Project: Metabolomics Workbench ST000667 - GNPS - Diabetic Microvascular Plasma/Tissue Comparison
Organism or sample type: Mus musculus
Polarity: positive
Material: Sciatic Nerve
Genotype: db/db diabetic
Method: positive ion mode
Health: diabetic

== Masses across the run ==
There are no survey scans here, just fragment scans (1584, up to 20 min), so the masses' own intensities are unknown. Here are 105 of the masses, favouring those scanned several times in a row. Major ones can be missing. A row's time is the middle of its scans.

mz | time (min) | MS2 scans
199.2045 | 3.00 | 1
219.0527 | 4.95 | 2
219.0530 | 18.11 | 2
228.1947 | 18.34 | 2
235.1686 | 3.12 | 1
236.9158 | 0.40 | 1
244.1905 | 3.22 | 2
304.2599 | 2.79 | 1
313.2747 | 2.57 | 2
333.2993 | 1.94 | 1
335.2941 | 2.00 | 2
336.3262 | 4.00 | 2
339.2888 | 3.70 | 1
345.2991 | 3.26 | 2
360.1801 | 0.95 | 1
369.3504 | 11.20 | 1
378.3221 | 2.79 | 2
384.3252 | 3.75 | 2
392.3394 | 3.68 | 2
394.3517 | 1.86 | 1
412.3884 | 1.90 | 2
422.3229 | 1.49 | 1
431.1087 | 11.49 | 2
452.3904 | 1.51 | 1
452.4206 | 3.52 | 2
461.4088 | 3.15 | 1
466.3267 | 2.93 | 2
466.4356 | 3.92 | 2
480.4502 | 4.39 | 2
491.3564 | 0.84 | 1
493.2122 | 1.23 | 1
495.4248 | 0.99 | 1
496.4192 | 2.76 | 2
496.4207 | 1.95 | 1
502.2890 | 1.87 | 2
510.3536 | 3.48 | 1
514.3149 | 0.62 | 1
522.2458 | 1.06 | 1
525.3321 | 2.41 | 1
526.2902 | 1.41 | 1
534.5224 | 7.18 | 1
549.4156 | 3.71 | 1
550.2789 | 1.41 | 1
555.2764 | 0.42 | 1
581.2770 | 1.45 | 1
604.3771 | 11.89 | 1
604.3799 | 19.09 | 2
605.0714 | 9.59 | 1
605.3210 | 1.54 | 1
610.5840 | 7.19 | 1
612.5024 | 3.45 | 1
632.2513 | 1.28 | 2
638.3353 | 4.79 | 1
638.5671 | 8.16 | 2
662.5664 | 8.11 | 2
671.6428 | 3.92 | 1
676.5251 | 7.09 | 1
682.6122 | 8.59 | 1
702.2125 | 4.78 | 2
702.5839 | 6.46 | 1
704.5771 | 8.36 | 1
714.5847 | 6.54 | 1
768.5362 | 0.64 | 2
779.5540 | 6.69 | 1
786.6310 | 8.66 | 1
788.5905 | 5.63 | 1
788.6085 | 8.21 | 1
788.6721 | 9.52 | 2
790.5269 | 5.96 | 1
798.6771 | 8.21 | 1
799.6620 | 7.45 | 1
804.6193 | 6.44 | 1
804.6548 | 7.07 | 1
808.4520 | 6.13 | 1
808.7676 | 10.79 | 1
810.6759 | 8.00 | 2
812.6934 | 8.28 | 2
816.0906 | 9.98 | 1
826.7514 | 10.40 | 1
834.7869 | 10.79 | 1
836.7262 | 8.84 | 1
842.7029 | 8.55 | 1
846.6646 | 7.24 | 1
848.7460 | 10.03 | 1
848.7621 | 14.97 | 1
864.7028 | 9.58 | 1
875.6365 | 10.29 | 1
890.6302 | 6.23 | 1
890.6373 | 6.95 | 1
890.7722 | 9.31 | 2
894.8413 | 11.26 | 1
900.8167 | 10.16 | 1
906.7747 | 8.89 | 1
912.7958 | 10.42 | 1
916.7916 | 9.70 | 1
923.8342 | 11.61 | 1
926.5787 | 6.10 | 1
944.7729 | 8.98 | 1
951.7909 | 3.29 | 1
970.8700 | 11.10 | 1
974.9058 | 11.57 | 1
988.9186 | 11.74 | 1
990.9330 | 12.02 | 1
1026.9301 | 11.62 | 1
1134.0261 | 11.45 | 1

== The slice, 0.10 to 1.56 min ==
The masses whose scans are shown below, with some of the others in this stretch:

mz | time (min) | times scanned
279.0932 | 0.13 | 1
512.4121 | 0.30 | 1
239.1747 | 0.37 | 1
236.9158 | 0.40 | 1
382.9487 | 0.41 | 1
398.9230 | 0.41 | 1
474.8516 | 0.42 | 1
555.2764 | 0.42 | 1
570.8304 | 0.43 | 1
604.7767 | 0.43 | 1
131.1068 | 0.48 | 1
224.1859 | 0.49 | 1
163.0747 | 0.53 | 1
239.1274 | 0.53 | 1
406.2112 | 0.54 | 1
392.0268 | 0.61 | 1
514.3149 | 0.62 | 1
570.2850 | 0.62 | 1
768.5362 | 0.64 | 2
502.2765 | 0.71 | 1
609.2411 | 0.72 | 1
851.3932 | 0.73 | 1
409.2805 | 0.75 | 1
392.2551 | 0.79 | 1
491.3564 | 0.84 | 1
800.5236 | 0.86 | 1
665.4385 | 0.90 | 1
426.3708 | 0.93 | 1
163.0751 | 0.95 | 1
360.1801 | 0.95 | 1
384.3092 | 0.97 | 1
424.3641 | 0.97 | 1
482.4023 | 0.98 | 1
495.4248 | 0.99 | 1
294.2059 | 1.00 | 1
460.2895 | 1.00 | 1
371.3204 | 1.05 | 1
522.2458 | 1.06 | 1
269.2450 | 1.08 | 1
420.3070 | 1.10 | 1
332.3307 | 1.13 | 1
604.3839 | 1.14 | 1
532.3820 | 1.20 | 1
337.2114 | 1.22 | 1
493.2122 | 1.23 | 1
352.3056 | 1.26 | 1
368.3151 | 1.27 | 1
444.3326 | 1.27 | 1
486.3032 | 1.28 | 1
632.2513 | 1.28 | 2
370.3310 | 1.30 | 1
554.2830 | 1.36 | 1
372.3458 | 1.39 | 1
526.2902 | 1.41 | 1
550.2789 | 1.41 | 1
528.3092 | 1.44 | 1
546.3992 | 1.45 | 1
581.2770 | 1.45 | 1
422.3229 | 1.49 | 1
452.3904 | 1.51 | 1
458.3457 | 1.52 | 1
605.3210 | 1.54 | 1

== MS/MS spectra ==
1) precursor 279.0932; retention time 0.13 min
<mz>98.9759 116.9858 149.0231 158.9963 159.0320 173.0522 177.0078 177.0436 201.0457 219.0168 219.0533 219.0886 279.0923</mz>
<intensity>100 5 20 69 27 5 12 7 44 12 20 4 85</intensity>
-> The ion is C18H16OP+. Much of the strong signal is not assigned to this ion.

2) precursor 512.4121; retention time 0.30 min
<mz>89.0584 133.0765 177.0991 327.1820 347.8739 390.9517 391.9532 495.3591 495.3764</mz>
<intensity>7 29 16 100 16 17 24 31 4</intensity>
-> Tentative composition C26H58NO8+. This scan alone may not settle the call.

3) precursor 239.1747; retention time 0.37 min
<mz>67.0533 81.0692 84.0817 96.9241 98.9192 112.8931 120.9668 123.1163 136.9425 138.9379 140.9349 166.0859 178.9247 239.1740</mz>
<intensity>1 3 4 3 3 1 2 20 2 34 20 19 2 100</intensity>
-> Tentative composition C13H23N2O2+. The call may need more than this one scan.

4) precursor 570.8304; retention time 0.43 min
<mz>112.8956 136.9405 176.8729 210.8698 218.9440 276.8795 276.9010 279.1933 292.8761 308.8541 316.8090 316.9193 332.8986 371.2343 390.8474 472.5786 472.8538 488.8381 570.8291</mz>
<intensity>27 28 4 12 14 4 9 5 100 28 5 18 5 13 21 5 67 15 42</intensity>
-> Reads as inorganic or metal-containing ion. (p = 0.80)

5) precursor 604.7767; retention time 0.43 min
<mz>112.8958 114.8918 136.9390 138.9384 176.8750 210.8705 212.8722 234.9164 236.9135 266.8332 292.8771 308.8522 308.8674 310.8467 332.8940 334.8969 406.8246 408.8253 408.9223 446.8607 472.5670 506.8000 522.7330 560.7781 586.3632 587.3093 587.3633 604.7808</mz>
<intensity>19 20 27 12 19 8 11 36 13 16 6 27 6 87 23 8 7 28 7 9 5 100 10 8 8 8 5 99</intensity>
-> Reads as inorganic or metal-containing ion. (p = 0.80)

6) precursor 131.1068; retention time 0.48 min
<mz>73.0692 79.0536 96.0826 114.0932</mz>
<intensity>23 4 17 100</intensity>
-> Tentative composition C7H15O2+. May be an in-source fragment. Much of the strong signal is not assigned to this ion.

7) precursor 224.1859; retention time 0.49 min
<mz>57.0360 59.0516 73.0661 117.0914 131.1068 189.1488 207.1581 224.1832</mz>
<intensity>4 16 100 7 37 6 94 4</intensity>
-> Likely formula C10H22O4 ([M+NH4]+, ion C10H26NO4+). (p = 0.99). Class: Organooxygen compounds.
Candidates for C10H22O4 [M+NH4]+, with the chance of each:
  COCC(C)OCC(C)OCC(C)O: 0.11
  1-[1-(2-methoxypropoxy)propan-2-yloxy]propan-2-ol, COC(C)COCC(C)OCC(C)O: 0.05
  1-[2-(2-methoxypropoxy)propoxy]propan-2-ol, COC(C)COC(C)COCC(C)O: 0.03
  none of these: 0.81
Fragment ions:
  m/z 207.1581 C10H23O4+ (loss of NH3)
  m/z 189.1488 C10H21O3+ (loss of H2O + NH3)
  m/z 131.1068 C7H15O2+
  m/z 117.0914 C6H13O2+
  m/z 73.0661 C4H9O+

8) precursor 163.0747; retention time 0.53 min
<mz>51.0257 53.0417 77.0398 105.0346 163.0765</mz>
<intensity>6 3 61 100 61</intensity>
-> The ion is C10H11O2+. May be an in-source fragment. (p = 1.00).
Fragment ions:
  m/z 163.0765 precursor
  m/z 105.0346 C7H5O+ (loss of C3H6O)
  m/z 77.0398 C6H5+ (loss of C4H6O2)

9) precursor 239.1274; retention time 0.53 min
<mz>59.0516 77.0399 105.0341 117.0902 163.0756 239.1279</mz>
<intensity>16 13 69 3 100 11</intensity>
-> Likely formula C13H18O4 ([M+H]+, ion C13H19O4+). (p = 0.97). Class: Benzene and substituted derivatives.
Fragment ions:
  m/z 239.1279 precursor
  m/z 163.0756 C10H11O2+ (loss of C3H8O2)
  m/z 105.0341 C7H5O+
  m/z 77.0399 C6H5+

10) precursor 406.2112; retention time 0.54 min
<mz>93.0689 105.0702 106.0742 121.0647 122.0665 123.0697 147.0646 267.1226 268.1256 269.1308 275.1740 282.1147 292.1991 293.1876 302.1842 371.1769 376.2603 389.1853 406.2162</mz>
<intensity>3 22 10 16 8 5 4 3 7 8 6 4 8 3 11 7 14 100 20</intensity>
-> Tentative composition C22H30NO6+. What was isolated is the M+2 isotope of that ion. (p = 0.71)

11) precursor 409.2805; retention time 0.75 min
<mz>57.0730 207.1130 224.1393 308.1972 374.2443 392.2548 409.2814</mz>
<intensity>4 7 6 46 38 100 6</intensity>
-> Tentative composition C21H37N4O4+. (p = 0.89).
Candidates for C21H33N3O4 [M+NH4]+, with the chance of each:
  CC(C)(C)C(=O)Nc1cc(NC(=O)C(C)(C)C)c(O)c(NC(=O)C(C)(C)C)c1 (in silico): 0.17
  none of these: 0.83
Fragment ions:
  m/z 409.2814 precursor
  m/z 392.2548 C21H34N3O4+ (loss of NH3)
  m/z 374.2443 C21H32N3O3+ (loss of H2O + NH3)
  m/z 308.1972 C16H26N3O3+
  m/z 224.1393 C11H18N3O2+
  m/z 207.1130 C11H15N2O2+

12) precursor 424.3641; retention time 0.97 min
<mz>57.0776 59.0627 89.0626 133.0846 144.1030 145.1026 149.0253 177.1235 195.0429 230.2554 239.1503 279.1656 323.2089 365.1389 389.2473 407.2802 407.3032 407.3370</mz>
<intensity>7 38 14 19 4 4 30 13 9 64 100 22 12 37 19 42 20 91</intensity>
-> Tentative composition C22H50NO6+. This scan alone may not settle the call.

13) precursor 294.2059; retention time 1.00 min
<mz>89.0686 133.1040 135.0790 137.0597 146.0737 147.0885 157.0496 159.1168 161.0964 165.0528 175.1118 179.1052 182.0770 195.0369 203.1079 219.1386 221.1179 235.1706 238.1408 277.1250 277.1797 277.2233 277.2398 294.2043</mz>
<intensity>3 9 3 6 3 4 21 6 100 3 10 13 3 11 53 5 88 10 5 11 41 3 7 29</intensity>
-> The ion is C17H28NO3+. (p = 1.00).
Fragment ions:
  m/z 294.2043 precursor
  m/z 277.1797 C17H25O3+ (loss of NH3)
  m/z 235.1706 C15H23O2+ (loss of C2H5NO)
  m/z 221.1179 C13H17O3+ (loss of C4H11N)
  m/z 219.1386 C14H19O2+ (loss of C3H9NO)
  m/z 175.1118 C12H15O+
  m/z 161.0964 C11H13O+
  m/z 159.1168 C12H15+
  m/z 137.0597 C8H9O2+

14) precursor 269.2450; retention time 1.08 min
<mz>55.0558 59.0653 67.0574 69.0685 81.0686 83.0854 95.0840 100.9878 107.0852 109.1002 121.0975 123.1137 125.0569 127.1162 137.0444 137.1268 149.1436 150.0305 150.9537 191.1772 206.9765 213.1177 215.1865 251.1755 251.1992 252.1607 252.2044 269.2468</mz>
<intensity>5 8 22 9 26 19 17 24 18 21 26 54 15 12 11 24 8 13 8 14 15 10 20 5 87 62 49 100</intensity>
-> Tentative composition C17H33O2+. Much of the strong signal is not assigned to this ion.

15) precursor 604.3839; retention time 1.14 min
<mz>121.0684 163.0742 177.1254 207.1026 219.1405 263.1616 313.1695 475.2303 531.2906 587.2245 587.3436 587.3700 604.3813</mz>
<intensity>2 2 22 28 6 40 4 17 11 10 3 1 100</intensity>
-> The ion is C34H54NO8+. This scan alone may not settle the call.

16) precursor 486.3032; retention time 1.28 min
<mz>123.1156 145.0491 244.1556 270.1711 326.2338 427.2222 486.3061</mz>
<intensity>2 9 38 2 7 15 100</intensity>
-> Ranked ion formulas (unconfirmed): C25H44NO8+ 0.49.

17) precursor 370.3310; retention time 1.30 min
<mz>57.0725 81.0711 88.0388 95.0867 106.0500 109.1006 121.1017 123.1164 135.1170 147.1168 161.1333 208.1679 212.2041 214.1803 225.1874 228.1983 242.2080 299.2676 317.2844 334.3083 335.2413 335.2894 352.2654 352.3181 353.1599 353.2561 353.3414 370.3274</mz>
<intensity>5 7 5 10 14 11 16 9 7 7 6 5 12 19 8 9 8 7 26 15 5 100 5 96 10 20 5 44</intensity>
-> The ion is C22H44NO3+. This scan alone may not settle the call.

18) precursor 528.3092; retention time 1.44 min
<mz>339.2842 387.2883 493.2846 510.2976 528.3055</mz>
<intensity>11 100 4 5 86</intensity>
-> The ion is C27H47NO7P+. (p = 1.00). Class: Glycerophospholipids.
Fragment ions:
  m/z 528.3055 precursor
  m/z 510.2976 C27H45NO6P+ (loss of H2O)
  m/z 387.2883 C25H39O3+

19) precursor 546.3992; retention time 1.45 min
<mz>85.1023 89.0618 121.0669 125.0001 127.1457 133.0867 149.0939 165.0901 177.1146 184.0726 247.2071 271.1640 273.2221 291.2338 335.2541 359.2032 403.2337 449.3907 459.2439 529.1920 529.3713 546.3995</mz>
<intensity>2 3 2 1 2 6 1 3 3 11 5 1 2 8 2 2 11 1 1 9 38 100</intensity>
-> Likely formula C29H52O8 ([M+NH4]+, ion C29H56NO8+). (p = 0.97). Class: Benzene and substituted derivatives.
Candidates for C29H52O8 [M+NH4]+, with the chance of each:
  CCCCCCC(C)(C)c1ccc(OCCOCCOCCOCCOCCOCCOCCO)cc1: 0.31
  CCCCCCCCCc1ccc(OCCOCCOCCOCCOCCOCCOCCO)cc1: 0.15
  CCC(C)CCC(CC)c1ccc(OCCOCCOCCOCCOCCOCCOCCO)cc1: 0.05
  CC(C)CCCCCCc1ccc(OCCOCCOCCOCCOCCOCCOCCO)cc1: 0.04
  none of these: 0.45
Fragment ions:
  m/z 546.3995 precursor
  m/z 529.3713 C29H53O8+ (loss of NH3)
  m/z 403.2337 C20H35O8+
  m/z 291.2338 C19H31O2+
  m/z 273.2221 C19H29O+
  m/z 247.2071 C17H27O+
  m/z 165.0901 C10H13O2+
  m/z 85.1023 C6H13+

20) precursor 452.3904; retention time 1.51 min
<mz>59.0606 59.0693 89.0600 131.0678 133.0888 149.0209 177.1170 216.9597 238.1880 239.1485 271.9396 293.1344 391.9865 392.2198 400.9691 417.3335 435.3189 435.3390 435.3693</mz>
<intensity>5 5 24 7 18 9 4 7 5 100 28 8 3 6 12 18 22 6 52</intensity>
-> Tentatively CCCCCCCCCCCCCCOCCOCCOCCOCCOCCO or a related isomer (C24H50O6, [M+NH4]+). (p = 0.57).
Fragment ions:
  m/z 435.3693 C24H51O6+ (loss of NH3)
  m/z 239.1485 C10H23O6+

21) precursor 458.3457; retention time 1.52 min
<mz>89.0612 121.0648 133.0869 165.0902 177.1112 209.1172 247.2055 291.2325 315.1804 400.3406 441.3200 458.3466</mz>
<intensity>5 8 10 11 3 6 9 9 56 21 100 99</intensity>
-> The ion is C25H48NO6+. (p = 0.99). Class: Benzene and substituted derivatives.
Fragment ions:
  m/z 458.3466 precursor
  m/z 441.3200 C25H45O6+ (loss of NH3)
  m/z 400.3406 C23H46NO4+ (loss of C2H2O2)
  m/z 315.1804 C16H27O6+
  m/z 247.2055 C17H27O+
  m/z 209.1172 C12H17O3+
  m/z 165.0902 C10H13O2+
  m/z 121.0648 C8H9O+

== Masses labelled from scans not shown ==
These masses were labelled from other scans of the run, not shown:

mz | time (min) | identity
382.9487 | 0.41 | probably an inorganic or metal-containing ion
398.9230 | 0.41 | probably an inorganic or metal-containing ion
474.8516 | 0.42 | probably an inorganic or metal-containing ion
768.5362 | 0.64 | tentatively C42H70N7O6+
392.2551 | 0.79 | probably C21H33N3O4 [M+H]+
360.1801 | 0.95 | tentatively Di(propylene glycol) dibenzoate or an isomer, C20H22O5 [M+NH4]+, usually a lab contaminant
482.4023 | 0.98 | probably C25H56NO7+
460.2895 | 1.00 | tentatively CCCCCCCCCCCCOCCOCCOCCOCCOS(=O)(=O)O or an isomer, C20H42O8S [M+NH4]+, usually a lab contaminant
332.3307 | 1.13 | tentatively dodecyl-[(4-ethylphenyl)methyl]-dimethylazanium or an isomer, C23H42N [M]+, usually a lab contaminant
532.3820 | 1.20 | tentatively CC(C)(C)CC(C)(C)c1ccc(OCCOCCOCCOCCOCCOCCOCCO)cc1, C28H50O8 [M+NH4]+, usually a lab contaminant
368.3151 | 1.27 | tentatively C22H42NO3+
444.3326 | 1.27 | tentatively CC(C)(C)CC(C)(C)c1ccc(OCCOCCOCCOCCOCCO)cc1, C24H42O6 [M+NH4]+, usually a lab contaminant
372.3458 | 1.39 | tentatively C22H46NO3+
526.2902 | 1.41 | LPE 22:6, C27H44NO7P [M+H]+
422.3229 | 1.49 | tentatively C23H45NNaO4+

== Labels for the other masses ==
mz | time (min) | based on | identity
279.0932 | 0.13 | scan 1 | probably C18H16OP+ (the spectrum may be mixed)
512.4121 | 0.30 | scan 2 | tentatively C26H58NO8+
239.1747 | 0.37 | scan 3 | tentatively C13H23N2O2+
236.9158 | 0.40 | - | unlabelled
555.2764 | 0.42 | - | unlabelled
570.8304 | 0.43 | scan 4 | probably an inorganic or metal-containing ion
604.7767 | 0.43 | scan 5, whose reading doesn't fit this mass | unlabelled
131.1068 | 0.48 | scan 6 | tentatively C7H15O2+ (the spectrum may be mixed)
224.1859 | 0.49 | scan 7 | probably C10H22O4 [M+NH4]+
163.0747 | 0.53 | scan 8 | C10H11O2+
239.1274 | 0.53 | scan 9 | probably C13H18O4 [M+H]+
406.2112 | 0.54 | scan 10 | perhaps an isotope peak of C22H30NO6+
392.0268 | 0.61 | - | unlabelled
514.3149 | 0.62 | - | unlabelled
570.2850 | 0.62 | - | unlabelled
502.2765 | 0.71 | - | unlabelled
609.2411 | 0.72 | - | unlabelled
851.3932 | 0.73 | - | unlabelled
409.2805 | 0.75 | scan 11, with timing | probably [M+NH4]+ of the molecule that gives 392.2551 (C21H33N3O4)
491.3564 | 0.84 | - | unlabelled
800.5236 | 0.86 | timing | probably [2M+NH4]+ of the molecule that gives 392.2551 (C21H33N3O4)
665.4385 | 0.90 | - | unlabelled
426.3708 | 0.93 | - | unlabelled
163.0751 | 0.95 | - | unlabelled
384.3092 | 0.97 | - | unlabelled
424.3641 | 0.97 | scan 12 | tentatively C22H50NO6+
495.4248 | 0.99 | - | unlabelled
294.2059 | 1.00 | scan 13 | C17H28NO3+
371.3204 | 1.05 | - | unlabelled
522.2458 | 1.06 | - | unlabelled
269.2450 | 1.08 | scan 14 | tentatively C17H33O2+ (the spectrum may be mixed)
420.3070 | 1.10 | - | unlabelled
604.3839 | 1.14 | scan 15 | probably C34H54NO8+
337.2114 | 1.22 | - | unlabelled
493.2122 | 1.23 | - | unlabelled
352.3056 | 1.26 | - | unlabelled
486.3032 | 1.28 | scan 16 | unlabelled
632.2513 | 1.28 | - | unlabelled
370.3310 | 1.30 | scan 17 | probably C22H44NO3+
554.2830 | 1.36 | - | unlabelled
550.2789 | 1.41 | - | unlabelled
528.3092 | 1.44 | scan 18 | C27H47NO7P+
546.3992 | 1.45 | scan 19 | probably C29H52O8 [M+NH4]+
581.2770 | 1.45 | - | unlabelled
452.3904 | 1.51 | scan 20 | tentatively CCCCCCCCCCCCCCOCCOCCOCCOCCOCCO or an isomer, C24H50O6 [M+NH4]+, usually a lab contaminant
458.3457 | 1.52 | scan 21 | C25H48NO6+
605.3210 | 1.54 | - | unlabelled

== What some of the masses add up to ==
- At 0.79 min, 3 masses probably come from one molecule, C21H33N3O4: 392.2551 [M+H]+, 409.2805 [M+NH4]+ and 800.5236 [2M+NH4]+.